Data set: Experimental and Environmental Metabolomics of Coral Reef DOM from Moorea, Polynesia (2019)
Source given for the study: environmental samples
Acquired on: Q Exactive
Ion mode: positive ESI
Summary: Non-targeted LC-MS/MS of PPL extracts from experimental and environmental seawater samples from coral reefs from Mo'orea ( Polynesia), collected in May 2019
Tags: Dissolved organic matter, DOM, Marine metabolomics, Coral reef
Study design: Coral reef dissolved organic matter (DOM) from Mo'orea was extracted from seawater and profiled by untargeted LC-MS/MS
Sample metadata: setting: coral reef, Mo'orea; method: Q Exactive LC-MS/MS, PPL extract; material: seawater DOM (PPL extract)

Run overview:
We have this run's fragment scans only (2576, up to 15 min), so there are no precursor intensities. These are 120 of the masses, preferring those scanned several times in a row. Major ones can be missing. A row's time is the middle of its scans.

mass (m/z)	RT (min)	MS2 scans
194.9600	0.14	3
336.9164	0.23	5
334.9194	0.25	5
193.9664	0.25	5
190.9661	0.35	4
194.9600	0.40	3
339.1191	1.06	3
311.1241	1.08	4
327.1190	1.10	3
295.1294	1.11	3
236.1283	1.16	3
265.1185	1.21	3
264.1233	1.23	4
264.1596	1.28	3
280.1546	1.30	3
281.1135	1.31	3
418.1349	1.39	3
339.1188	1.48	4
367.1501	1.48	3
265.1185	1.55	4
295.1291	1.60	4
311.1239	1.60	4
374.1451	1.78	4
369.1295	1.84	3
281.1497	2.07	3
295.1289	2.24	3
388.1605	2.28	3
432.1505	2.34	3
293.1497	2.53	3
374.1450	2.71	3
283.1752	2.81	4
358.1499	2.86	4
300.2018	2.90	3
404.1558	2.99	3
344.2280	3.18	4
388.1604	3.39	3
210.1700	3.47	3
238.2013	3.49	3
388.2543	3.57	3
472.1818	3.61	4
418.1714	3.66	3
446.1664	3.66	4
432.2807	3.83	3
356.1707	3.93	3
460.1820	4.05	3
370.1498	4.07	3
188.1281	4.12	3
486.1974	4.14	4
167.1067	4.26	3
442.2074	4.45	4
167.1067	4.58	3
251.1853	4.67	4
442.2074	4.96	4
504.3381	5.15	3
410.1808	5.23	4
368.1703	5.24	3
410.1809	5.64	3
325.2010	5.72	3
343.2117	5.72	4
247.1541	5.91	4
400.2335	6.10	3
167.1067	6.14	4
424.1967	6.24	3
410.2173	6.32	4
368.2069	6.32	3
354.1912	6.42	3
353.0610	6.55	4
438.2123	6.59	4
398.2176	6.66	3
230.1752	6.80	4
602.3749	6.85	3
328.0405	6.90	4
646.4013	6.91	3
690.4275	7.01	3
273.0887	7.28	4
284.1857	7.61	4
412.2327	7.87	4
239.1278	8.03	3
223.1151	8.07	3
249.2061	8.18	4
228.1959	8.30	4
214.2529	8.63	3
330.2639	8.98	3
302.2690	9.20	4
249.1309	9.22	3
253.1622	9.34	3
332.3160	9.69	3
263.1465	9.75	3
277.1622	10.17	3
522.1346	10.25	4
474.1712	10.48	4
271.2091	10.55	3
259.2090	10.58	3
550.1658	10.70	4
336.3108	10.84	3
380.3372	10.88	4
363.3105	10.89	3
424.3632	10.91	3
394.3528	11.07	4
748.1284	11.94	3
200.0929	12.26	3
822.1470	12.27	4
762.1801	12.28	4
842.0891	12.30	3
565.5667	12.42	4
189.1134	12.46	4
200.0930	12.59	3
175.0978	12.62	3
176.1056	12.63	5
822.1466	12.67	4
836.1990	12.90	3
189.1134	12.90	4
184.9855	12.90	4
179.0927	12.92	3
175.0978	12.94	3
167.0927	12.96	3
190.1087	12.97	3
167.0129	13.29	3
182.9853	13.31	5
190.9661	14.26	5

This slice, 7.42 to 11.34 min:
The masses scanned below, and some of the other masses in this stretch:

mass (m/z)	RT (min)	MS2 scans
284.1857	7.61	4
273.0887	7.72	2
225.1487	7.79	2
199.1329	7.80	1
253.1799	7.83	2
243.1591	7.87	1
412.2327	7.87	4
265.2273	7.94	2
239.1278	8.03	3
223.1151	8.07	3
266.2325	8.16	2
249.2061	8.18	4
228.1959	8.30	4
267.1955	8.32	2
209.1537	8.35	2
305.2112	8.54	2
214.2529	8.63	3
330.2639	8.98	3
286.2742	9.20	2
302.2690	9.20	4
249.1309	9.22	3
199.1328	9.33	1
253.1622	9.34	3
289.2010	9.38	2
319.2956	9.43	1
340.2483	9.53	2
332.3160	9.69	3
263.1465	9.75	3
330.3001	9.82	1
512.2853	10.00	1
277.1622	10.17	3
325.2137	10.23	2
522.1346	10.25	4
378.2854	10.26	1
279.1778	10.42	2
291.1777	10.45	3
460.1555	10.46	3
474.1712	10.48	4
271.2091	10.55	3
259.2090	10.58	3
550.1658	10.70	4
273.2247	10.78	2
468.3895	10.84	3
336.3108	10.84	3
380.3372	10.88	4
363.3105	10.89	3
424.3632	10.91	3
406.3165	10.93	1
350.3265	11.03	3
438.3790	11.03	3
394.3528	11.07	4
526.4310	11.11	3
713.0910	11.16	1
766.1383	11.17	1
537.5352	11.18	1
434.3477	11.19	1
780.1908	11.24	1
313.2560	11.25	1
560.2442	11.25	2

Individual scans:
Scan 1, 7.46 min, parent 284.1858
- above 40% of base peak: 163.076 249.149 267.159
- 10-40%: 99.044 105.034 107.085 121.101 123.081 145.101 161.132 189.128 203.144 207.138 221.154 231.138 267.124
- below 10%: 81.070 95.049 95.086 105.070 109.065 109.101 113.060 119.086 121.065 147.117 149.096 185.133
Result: Likely formula C15H22O4 ([M+NH4]+, ion C15H26NO4+).
Peaks:
  267.159 = C15H23O4+ (NH3 lost)
  249.149 = C15H21O3+ (H2O + NH3 lost)
  231.138 = C15H19O2+ (2 H2O + NH3 lost)
  221.154 = C14H21O2+ (CH5NO2 lost)
  207.138 = C13H19O2+ (C2H7NO2 lost)
  203.144 = C14H19O+
  189.128 = C13H17O+
  185.133 = C14H17+
  161.132 = C12H17+ (C3H9NO4 lost)
  149.096 = C10H13O+ (C5H13NO3 lost)
  147.117 = C11H15+ (C4H11NO4 lost)
  145.101 = C11H13+
  123.081 = C8H11O+ (C7H15NO3 lost)
  121.101 = C9H13+ (C6H13NO4 lost)
  121.065 = C8H9O+ (C7H17NO3 lost)
  119.086 = C9H11+ (C6H15NO4 lost)
  113.060 = C6H9O2+ (C9H17NO2 lost)
  109.101 = C8H13+ (C7H13NO4 lost)
  109.065 = C7H9O+ (C8H17NO3 lost)
  107.085 = C8H11+ (C7H15NO4 lost)
  105.070 = C8H9+ (C7H17NO4 lost)
  105.034 = C7H5O+
  99.044 = C5H7O2+ (C10H19NO2 lost)
  95.086 = C7H11+ (C8H15NO4 lost)
  95.049 = C6H7O+ (C9H19NO3 lost)
  81.070 = C6H9+

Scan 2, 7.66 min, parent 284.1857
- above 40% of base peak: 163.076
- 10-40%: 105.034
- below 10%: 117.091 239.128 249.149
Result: Likely formula C15H22O4 ([M+NH4]+, ion C15H26NO4+). Much of the strong signal is not assigned to this ion.

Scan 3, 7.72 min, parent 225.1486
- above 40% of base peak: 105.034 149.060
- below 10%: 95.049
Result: Likely formula C13H20O3 ([M+H]+, ion C13H21O3+). Much of the strong signal is not assigned to this ion.

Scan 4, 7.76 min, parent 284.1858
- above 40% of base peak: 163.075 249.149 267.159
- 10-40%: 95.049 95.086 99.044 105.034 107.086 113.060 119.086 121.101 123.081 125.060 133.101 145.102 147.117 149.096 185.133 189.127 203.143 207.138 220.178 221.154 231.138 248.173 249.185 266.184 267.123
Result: Likely formula C15H22O4 ([M+NH4]+, ion C15H26NO4+).
Peaks:
  267.159 = C15H23O4+ (NH3 lost)
  249.149 = C15H21O3+ (H2O + NH3 lost)
  231.138 = C15H19O2+ (2 H2O + NH3 lost)
  221.154 = C14H21O2+ (CH5NO2 lost)
  207.138 = C13H19O2+ (C2H7NO2 lost)
  203.143 = C14H19O+
  189.127 = C13H17O+
  185.133 = C14H17+
  149.096 = C10H13O+ (C5H13NO3 lost)
  147.117 = C11H15+ (C4H11NO4 lost)
  145.102 = C11H13+
  133.101 = C10H13+ (C5H13NO4 lost)
  125.060 = C7H9O2+ (C8H17NO2 lost)
  123.081 = C8H11O+ (C7H15NO3 lost)
  121.101 = C9H13+ (C6H13NO4 lost)
  119.086 = C9H11+ (C6H15NO4 lost)
  113.060 = C6H9O2+ (C9H17NO2 lost)
  107.086 = C8H11+ (C7H15NO4 lost)
  105.034 = C7H5O+
  99.044 = C5H7O2+ (C10H19NO2 lost)
  95.086 = C7H11+ (C8H15NO4 lost)
  95.049 = C6H7O+ (C9H19NO3 lost)

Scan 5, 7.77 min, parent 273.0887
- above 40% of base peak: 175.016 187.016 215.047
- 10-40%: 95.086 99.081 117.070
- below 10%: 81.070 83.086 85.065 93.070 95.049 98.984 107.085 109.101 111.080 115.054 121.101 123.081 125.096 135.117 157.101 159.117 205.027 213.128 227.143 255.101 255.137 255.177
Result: Best ion formula, uncertain: C12H18O5P+. A better scan would help confirm this.
Peaks:
  215.047 = C9H12O4P+ (C3H6O lost)
  205.027 = C7H10O5P+ (C5H8 lost)
  187.016 = C7H8O4P+ (C5H10O lost)
  175.016 = C6H8O4P+ (C6H10O lost)
  135.117 = C10H15+ (C2H3O5P lost)
  125.096 = C8H13O+ (C4H5O4P lost)
  123.081 = C8H11O+ (C4H7O4P lost)
  121.101 = C9H13+ (C3H5O5P lost)
  117.070 = C9H9+ (C3H9O5P lost)
  115.054 = C9H7+
  111.080 = C7H11O+ (C5H7O4P lost)
  109.101 = C8H13+ (C4H5O5P lost)
  107.085 = C8H11+ (C4H7O5P lost)
  99.081 = C6H11O+ (C6H7O4P lost)
  98.984 = H4O4P+ (C12H14O lost)
  95.086 = C7H11+ (C5H7O5P lost)
  95.049 = C6H7O+ (C6H11O4P lost)
  93.070 = C7H9+ (C5H9O5P lost)
  85.065 = C5H9O+ (C7H9O4P lost)
  83.086 = C6H11+ (C6H7O5P lost)
  81.070 = C6H9+ (C6H9O5P lost)

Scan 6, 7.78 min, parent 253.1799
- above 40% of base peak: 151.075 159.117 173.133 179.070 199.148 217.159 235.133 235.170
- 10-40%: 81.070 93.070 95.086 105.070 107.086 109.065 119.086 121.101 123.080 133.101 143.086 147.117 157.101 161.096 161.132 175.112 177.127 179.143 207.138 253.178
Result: Likely formula C15H24O3 ([M+H]+, ion C15H25O3+).
Peaks:
  253.178 = precursor
  235.170 = C15H23O2+ (H2O lost)
  217.159 = C15H21O+ (2 H2O lost)
  207.138 = C13H19O2+ (C2H6O lost)
  199.148 = C15H19+ (3 H2O lost)
  179.143 = C12H19O+ (C3H6O2 lost)
  177.127 = C12H17O+ (C3H8O2 lost)
  175.112 = C12H15O+
  173.133 = C13H17+
  161.132 = C12H17+ (C3H8O3 lost)
  159.117 = C12H15+
  157.101 = C12H13+
  151.075 = C9H11O2+ (C6H14O lost)
  147.117 = C11H15+ (C4H10O3 lost)
  133.101 = C10H13+ (C5H12O3 lost)
  123.080 = C8H11O+ (C7H14O2 lost)
  121.101 = C9H13+ (C6H12O3 lost)
  119.086 = C9H11+ (C6H14O3 lost)
  109.065 = C7H9O+ (C8H16O2 lost)
  107.086 = C8H11+ (C7H14O3 lost)
  105.070 = C8H9+ (C7H16O3 lost)
  95.086 = C7H11+ (C8H14O3 lost)
  93.070 = C7H9+ (C8H16O3 lost)
  81.070 = C6H9+ (C9H16O3 lost)

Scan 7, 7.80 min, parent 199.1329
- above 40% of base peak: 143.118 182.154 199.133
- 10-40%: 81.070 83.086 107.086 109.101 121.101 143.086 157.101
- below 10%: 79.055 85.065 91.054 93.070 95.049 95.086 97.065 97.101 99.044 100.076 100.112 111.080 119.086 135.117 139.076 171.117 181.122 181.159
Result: Likely formula C11H18O3 ([M+H]+, ion C11H19O3+).

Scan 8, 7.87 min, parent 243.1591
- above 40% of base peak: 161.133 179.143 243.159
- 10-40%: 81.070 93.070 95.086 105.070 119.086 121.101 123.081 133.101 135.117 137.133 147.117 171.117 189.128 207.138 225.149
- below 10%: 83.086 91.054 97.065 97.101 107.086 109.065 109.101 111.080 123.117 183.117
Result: Tentatively the lipid FA 13:2;O2 (C13H22O4, [M+H]+).
Peaks:
  243.159 = precursor
  225.149 = C13H21O3+ (H2O lost)
  207.138 = C13H19O2+ (2 H2O lost)
  189.128 = C13H17O+ (3 H2O lost)
  179.143 = C12H19O+ (CH2O2 + H2O lost)
  171.117 = C13H15+
  161.133 = C12H17+
  147.117 = C11H15+
  137.133 = C10H17+ (C3H6O4 lost)
  135.117 = C10H15+ (C3H8O4 lost)
  133.101 = C10H13+
  123.117 = C9H15+ (C4H8O4 lost)
  123.081 = C8H11O+ (C5H12O3 lost)
  121.101 = C9H13+ (C4H10O4 lost)
  119.086 = C9H11+
  111.080 = C7H11O+ (C6H12O3 lost)
  109.101 = C8H13+ (C5H10O4 lost)
  109.065 = C7H9O+ (C6H14O3 lost)
  107.086 = C8H11+ (C5H12O4 lost)
  105.070 = C8H9+
  97.101 = C7H13+ (C6H10O4 lost)
  97.065 = C6H9O+ (C7H14O3 lost)
  95.086 = C7H11+ (C6H12O4 lost)
  93.070 = C7H9+ (C6H14O4 lost)
  91.054 = C7H7+
  83.086 = C6H11+ (C7H12O4 lost)
  81.070 = C6H9+ (C7H14O4 lost)

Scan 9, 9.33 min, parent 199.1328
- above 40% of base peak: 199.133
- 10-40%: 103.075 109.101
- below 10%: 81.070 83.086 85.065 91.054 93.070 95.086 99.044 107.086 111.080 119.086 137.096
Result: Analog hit: FA 9:2 | [M+H]+ | delta +44.0262 | +C2H4O. So [M+H]+ of C11H18O3. Treat the relationship as a lead only.
Peaks:
  199.133 = precursor
  137.096 = C9H13O+ (C2H6O2 lost)
  119.086 = C9H11+
  111.080 = C7H11O+ (C4H8O2 lost)
  109.101 = C8H13+ (C3H6O3 lost)
  107.086 = C8H11+ (C3H8O3 lost)
  103.075 = C5H11O2+ (C6H8O lost)
  99.044 = C5H7O2+ (C6H12O lost)
  95.086 = C7H11+ (C4H8O3 lost)
  93.070 = C7H9+ (C4H10O3 lost)
  91.054 = C7H7+
  85.065 = C5H9O+ (C6H10O2 lost)
  83.086 = C6H11+ (C5H8O3 lost)
  81.070 = C6H9+ (C5H10O3 lost)

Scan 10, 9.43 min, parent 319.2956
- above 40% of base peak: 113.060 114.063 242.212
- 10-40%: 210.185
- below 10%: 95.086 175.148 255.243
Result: Composition C17H39N2O3+; not identified further. This ion alone may not settle the call.
Peaks:
  255.243 = C15H31N2O+
  242.212 = C14H28NO2+
  175.148 = C13H19+
  113.060 = C6H9O2+
  95.086 = C7H11+

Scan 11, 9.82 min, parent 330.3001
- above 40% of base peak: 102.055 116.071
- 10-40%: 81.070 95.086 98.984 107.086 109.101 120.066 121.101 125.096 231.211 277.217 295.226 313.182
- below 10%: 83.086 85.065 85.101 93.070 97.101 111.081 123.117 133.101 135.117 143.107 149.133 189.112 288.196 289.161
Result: Composition C19H40NO3+; not identified further.
Peaks:
  231.211 = C17H27+
  149.133 = C11H17+
  143.107 = C8H15O2+ (C11H25NO lost)
  135.117 = C10H15+
  133.101 = C10H13+
  125.096 = C8H13O+
  123.117 = C9H15+
  121.101 = C9H13+
  120.066 = C4H10NO3+
  116.071 = C5H10NO2+
  111.081 = C7H11O+
  109.101 = C8H13+
  107.086 = C8H11+
  102.055 = C4H8NO2+
  97.101 = C7H13+
  95.086 = C7H11+
  93.070 = C7H9+
  85.101 = C6H13+
  85.065 = C5H9O+
  83.086 = C6H11+
  81.070 = C6H9+

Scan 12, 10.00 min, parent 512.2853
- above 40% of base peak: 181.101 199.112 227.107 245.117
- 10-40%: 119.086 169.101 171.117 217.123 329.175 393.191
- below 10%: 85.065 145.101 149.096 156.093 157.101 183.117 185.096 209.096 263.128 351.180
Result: Likely formula C26H38O9 ([M+NH4]+, ion C26H42NO9+).
Peaks:
  393.191 = C21H29O7+ (C5H13NO2 lost)
  351.180 = C19H27O6+ (C7H15NO3 lost)
  263.128 = C15H19O4+
  245.117 = C15H17O3+
  227.107 = C15H15O2+
  217.123 = C14H17O2+
  209.096 = C15H13O+
  199.112 = C14H15O+
  185.096 = C13H13O+
  183.117 = C14H15+
  181.101 = C14H13+
  171.117 = C13H15+
  169.101 = C13H13+
  157.101 = C12H13+
  149.096 = C10H13O+
  145.101 = C11H13+
  119.086 = C9H11+
  85.065 = C5H9O+

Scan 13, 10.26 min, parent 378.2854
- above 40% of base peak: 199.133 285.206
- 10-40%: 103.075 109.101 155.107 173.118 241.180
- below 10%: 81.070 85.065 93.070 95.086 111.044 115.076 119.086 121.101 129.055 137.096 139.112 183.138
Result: Likely formula C19H36O6 ([M+NH4]+, ion C19H40NO6+).
Peaks:
  285.206 = C16H29O4+
  199.133 = C11H19O3+
  183.138 = C11H19O2+
  173.118 = C9H17O3+
  155.107 = C9H15O2+
  139.112 = C9H15O+
  137.096 = C9H13O+
  129.055 = C6H9O3+
  121.101 = C9H13+
  119.086 = C9H11+
  115.076 = C6H11O2+
  111.044 = C6H7O2+
  109.101 = C8H13+
  103.075 = C5H11O2+
  95.086 = C7H11+
  93.070 = C7H9+
  85.065 = C5H9O+
  81.070 = C6H9+

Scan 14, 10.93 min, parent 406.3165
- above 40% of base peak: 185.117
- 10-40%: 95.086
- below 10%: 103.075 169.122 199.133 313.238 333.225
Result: Likely formula C21H40O6 ([M+NH4]+, ion C21H44NO6+). Class: Fatty Acyls.
Peaks:
  313.238 = C18H33O4+
  199.133 = C11H19O3+
  185.117 = C10H17O3+
  169.122 = C10H17O2+
  103.075 = C5H11O2+
  95.086 = C7H11+

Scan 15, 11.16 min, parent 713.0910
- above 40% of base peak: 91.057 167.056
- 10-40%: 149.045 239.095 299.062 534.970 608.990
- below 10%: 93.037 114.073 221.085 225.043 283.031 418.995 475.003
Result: Reads as siloxane background ion.

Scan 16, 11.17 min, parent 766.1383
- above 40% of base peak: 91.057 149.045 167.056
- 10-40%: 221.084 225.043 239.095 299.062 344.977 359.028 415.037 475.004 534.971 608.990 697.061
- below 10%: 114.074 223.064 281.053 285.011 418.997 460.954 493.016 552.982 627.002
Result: Reads as siloxane background ion.

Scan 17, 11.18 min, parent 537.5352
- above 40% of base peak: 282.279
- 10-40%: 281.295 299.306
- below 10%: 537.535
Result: [M+H]+ of C34H68N2O2; probably N-[2-(hexadecanoylamino)ethyl]hexadecanamide, CCCCCCCCCCCCCCCC(=O)NCCNC(=O)CCCCCCCCCCCCCCC or a near isomer.
Peaks:
  537.535 = precursor
  299.306 = C18H39N2O+
  282.279 = C18H36NO+
  281.295 = C18H37N2+

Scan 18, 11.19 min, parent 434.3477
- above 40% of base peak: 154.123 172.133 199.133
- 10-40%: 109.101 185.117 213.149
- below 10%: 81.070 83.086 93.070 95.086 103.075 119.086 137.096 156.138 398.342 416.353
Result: Best ion formula, uncertain: C23H48NO6+. A better scan would help confirm this.
Peaks:
  213.149 = C12H21O3+
  199.133 = C11H19O3+
  185.117 = C10H17O3+
  172.133 = C9H18NO2+
  156.138 = C9H18NO+
  154.123 = C9H16NO+
  137.096 = C9H13O+
  119.086 = C9H11+
  109.101 = C8H13+
  103.075 = C5H11O2+
  95.086 = C7H11+
  93.070 = C7H9+
  83.086 = C6H11+
  81.070 = C6H9+

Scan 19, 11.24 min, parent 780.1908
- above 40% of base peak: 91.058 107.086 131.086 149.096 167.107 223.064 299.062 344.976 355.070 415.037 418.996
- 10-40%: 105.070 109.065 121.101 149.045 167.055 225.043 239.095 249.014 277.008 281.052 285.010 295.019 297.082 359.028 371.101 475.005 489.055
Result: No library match. No formula scored well. Low-mass fragments fit 167.107 C10H15O2+, 149.096 C10H13O+, 131.086 C10H11+, 121.101 C9H13+, 109.065 C7H9O+, 107.086 C8H11+, 105.070 C8H9+.

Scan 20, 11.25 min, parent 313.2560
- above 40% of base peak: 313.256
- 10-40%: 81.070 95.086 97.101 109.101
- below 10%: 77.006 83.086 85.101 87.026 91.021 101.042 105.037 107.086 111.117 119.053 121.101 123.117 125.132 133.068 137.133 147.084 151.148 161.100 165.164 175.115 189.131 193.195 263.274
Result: Best ion formula, uncertain: C19H37OS+.
Peaks:
  313.256 = precursor
  263.274 = C19H35+ (H2OS lost)
  193.195 = C14H25+ (C5H12OS lost)
  189.131 = C10H21OS+ (C9H16 lost)
  175.115 = C9H19OS+ (C10H18 lost)
  165.164 = C12H21+ (C7H16OS lost)
  161.100 = C8H17OS+ (C11H20 lost)
  151.148 = C11H19+ (C8H18OS lost)
  147.084 = C7H15OS+ (C12H22 lost)
  137.133 = C10H17+ (C9H20OS lost)
  133.068 = C6H13OS+ (C13H24 lost)
  125.132 = C9H17+ (C10H20OS lost)
  123.117 = C9H15+ (C10H22OS lost)
  121.101 = C9H13+
  119.053 = C5H11OS+ (C14H26 lost)
  111.117 = C8H15+
  109.101 = C8H13+
  107.086 = C8H11+
  105.037 = C4H9OS+
  101.042 = C5H9S+
  97.101 = C7H13+
  95.086 = C7H11+
  91.021 = C3H7OS+
  87.026 = C4H7S+
  85.101 = C6H13+
  83.086 = C6H11+
  81.070 = C6H9+
  77.006 = C2H5OS+

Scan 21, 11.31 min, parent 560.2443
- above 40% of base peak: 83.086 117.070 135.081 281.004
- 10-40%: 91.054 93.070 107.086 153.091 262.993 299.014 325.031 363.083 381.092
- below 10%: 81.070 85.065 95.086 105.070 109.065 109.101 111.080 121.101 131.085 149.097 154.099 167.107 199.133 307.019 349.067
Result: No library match. No formula scored well. Low-mass fragments fit 167.107 C10H15O2+, 153.091 C9H13O2+, 149.097 C10H13O+, 135.081 C9H11O+, 131.085 C10H11+, 121.101 C9H13+, 117.070 C9H9+, 111.080 C7H11O+, 109.101 C8H13+, 109.065 C7H9O+, 107.086 C8H11+, 105.070 C8H9+, 95.086 C7H11+, 93.070 C7H9+, 91.054 C7H7+, 85.065 C5H9O+, 83.086 C6H11+, 81.070 C6H9+.

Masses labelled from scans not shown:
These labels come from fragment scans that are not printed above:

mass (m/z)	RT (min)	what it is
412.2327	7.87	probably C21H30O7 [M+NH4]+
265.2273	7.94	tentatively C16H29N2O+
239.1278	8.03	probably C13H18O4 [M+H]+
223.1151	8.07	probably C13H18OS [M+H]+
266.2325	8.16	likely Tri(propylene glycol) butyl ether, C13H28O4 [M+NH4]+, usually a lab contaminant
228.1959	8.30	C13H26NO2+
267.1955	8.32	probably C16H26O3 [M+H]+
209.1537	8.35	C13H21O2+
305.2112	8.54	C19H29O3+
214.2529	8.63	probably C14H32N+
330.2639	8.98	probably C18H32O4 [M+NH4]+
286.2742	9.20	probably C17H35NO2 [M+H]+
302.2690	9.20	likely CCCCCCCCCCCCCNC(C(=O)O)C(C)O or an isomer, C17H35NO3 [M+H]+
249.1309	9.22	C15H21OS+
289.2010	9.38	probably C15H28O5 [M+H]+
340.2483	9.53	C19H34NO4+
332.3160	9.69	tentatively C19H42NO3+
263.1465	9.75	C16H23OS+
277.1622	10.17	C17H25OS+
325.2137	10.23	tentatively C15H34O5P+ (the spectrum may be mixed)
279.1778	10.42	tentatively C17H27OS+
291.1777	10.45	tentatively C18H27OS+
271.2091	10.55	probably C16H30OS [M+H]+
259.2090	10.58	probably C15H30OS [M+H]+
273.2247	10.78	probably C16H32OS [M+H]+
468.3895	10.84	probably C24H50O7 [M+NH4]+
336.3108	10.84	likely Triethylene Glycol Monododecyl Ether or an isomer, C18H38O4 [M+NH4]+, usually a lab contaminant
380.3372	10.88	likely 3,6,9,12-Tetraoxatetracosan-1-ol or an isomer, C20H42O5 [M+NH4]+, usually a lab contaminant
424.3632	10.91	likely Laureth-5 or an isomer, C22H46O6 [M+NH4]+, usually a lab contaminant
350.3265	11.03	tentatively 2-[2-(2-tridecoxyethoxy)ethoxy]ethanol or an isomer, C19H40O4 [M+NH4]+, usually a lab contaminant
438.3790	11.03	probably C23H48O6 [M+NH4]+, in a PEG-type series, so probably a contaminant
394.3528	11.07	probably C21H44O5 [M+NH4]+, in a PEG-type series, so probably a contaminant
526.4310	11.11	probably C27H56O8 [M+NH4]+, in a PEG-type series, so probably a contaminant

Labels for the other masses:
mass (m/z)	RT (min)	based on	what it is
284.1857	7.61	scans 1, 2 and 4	probably C15H22O4 [M+NH4]+
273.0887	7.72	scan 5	tentatively C12H18O5P+
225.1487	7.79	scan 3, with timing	probably [M+H-H2O]+ of the molecule that gives 243.1591 (tentatively FA 13:2;O2)
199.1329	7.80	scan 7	probably C11H18O3 [M+H]+
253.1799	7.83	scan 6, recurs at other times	probably C15H24O3 [M+H]+ (perhaps background, or a peak's tail)
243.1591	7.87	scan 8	tentatively FA 13:2;O2, C13H22O4 [M+H]+
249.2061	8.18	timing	probably [M+H]+ of the molecule that gives 266.2325 (likely Tri(propylene glycol) butyl ether), usually a lab contaminant
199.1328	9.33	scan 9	probably C11H18O3 [M+H]+
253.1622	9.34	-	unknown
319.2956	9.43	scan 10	probably C17H39N2O3+
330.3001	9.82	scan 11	C19H40NO3+
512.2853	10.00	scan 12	probably C26H38O9 [M+NH4]+
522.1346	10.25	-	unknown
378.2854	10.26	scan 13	probably C19H36O6 [M+NH4]+
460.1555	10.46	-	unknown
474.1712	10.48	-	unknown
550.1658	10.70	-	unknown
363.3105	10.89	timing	probably [M+H]+ of the molecule that gives 380.3372 (likely 3,6,9,12-Tetraoxatetracosan-1-ol or an isomer), usually a lab contaminant
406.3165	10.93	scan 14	probably C21H40O6 [M+NH4]+
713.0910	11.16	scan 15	probably a siloxane background ion
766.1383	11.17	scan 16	probably a siloxane background ion
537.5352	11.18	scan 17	likely N-[2-(hexadecanoylamino)ethyl]hexadecanamide or an isomer, C34H68N2O2 [M+H]+, usually a lab contaminant
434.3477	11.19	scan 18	tentatively C23H48NO6+
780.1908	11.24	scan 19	unknown
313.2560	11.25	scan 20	tentatively C19H37OS+
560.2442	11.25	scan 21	unknown

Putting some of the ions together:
- At 7.87 min, 2 masses probably come from one molecule, tentatively FA 13:2;O2 (C13H22O4): 243.1591 [M+H]+ and 225.1487 [M+H-H2O]+.
- At 8.16 min, 2 masses probably come from one molecule, likely Tri(propylene glycol) butyl ether (C13H28O4), usually a lab contaminant: 266.2325 [M+NH4]+ and 249.2061 [M+H]+.
- At 10.88 min, 2 masses probably come from one molecule, likely 3,6,9,12-Tetraoxatetracosan-1-ol or an isomer (C20H42O5), usually a lab contaminant: 380.3372 [M+NH4]+ and 363.3105 [M+H]+.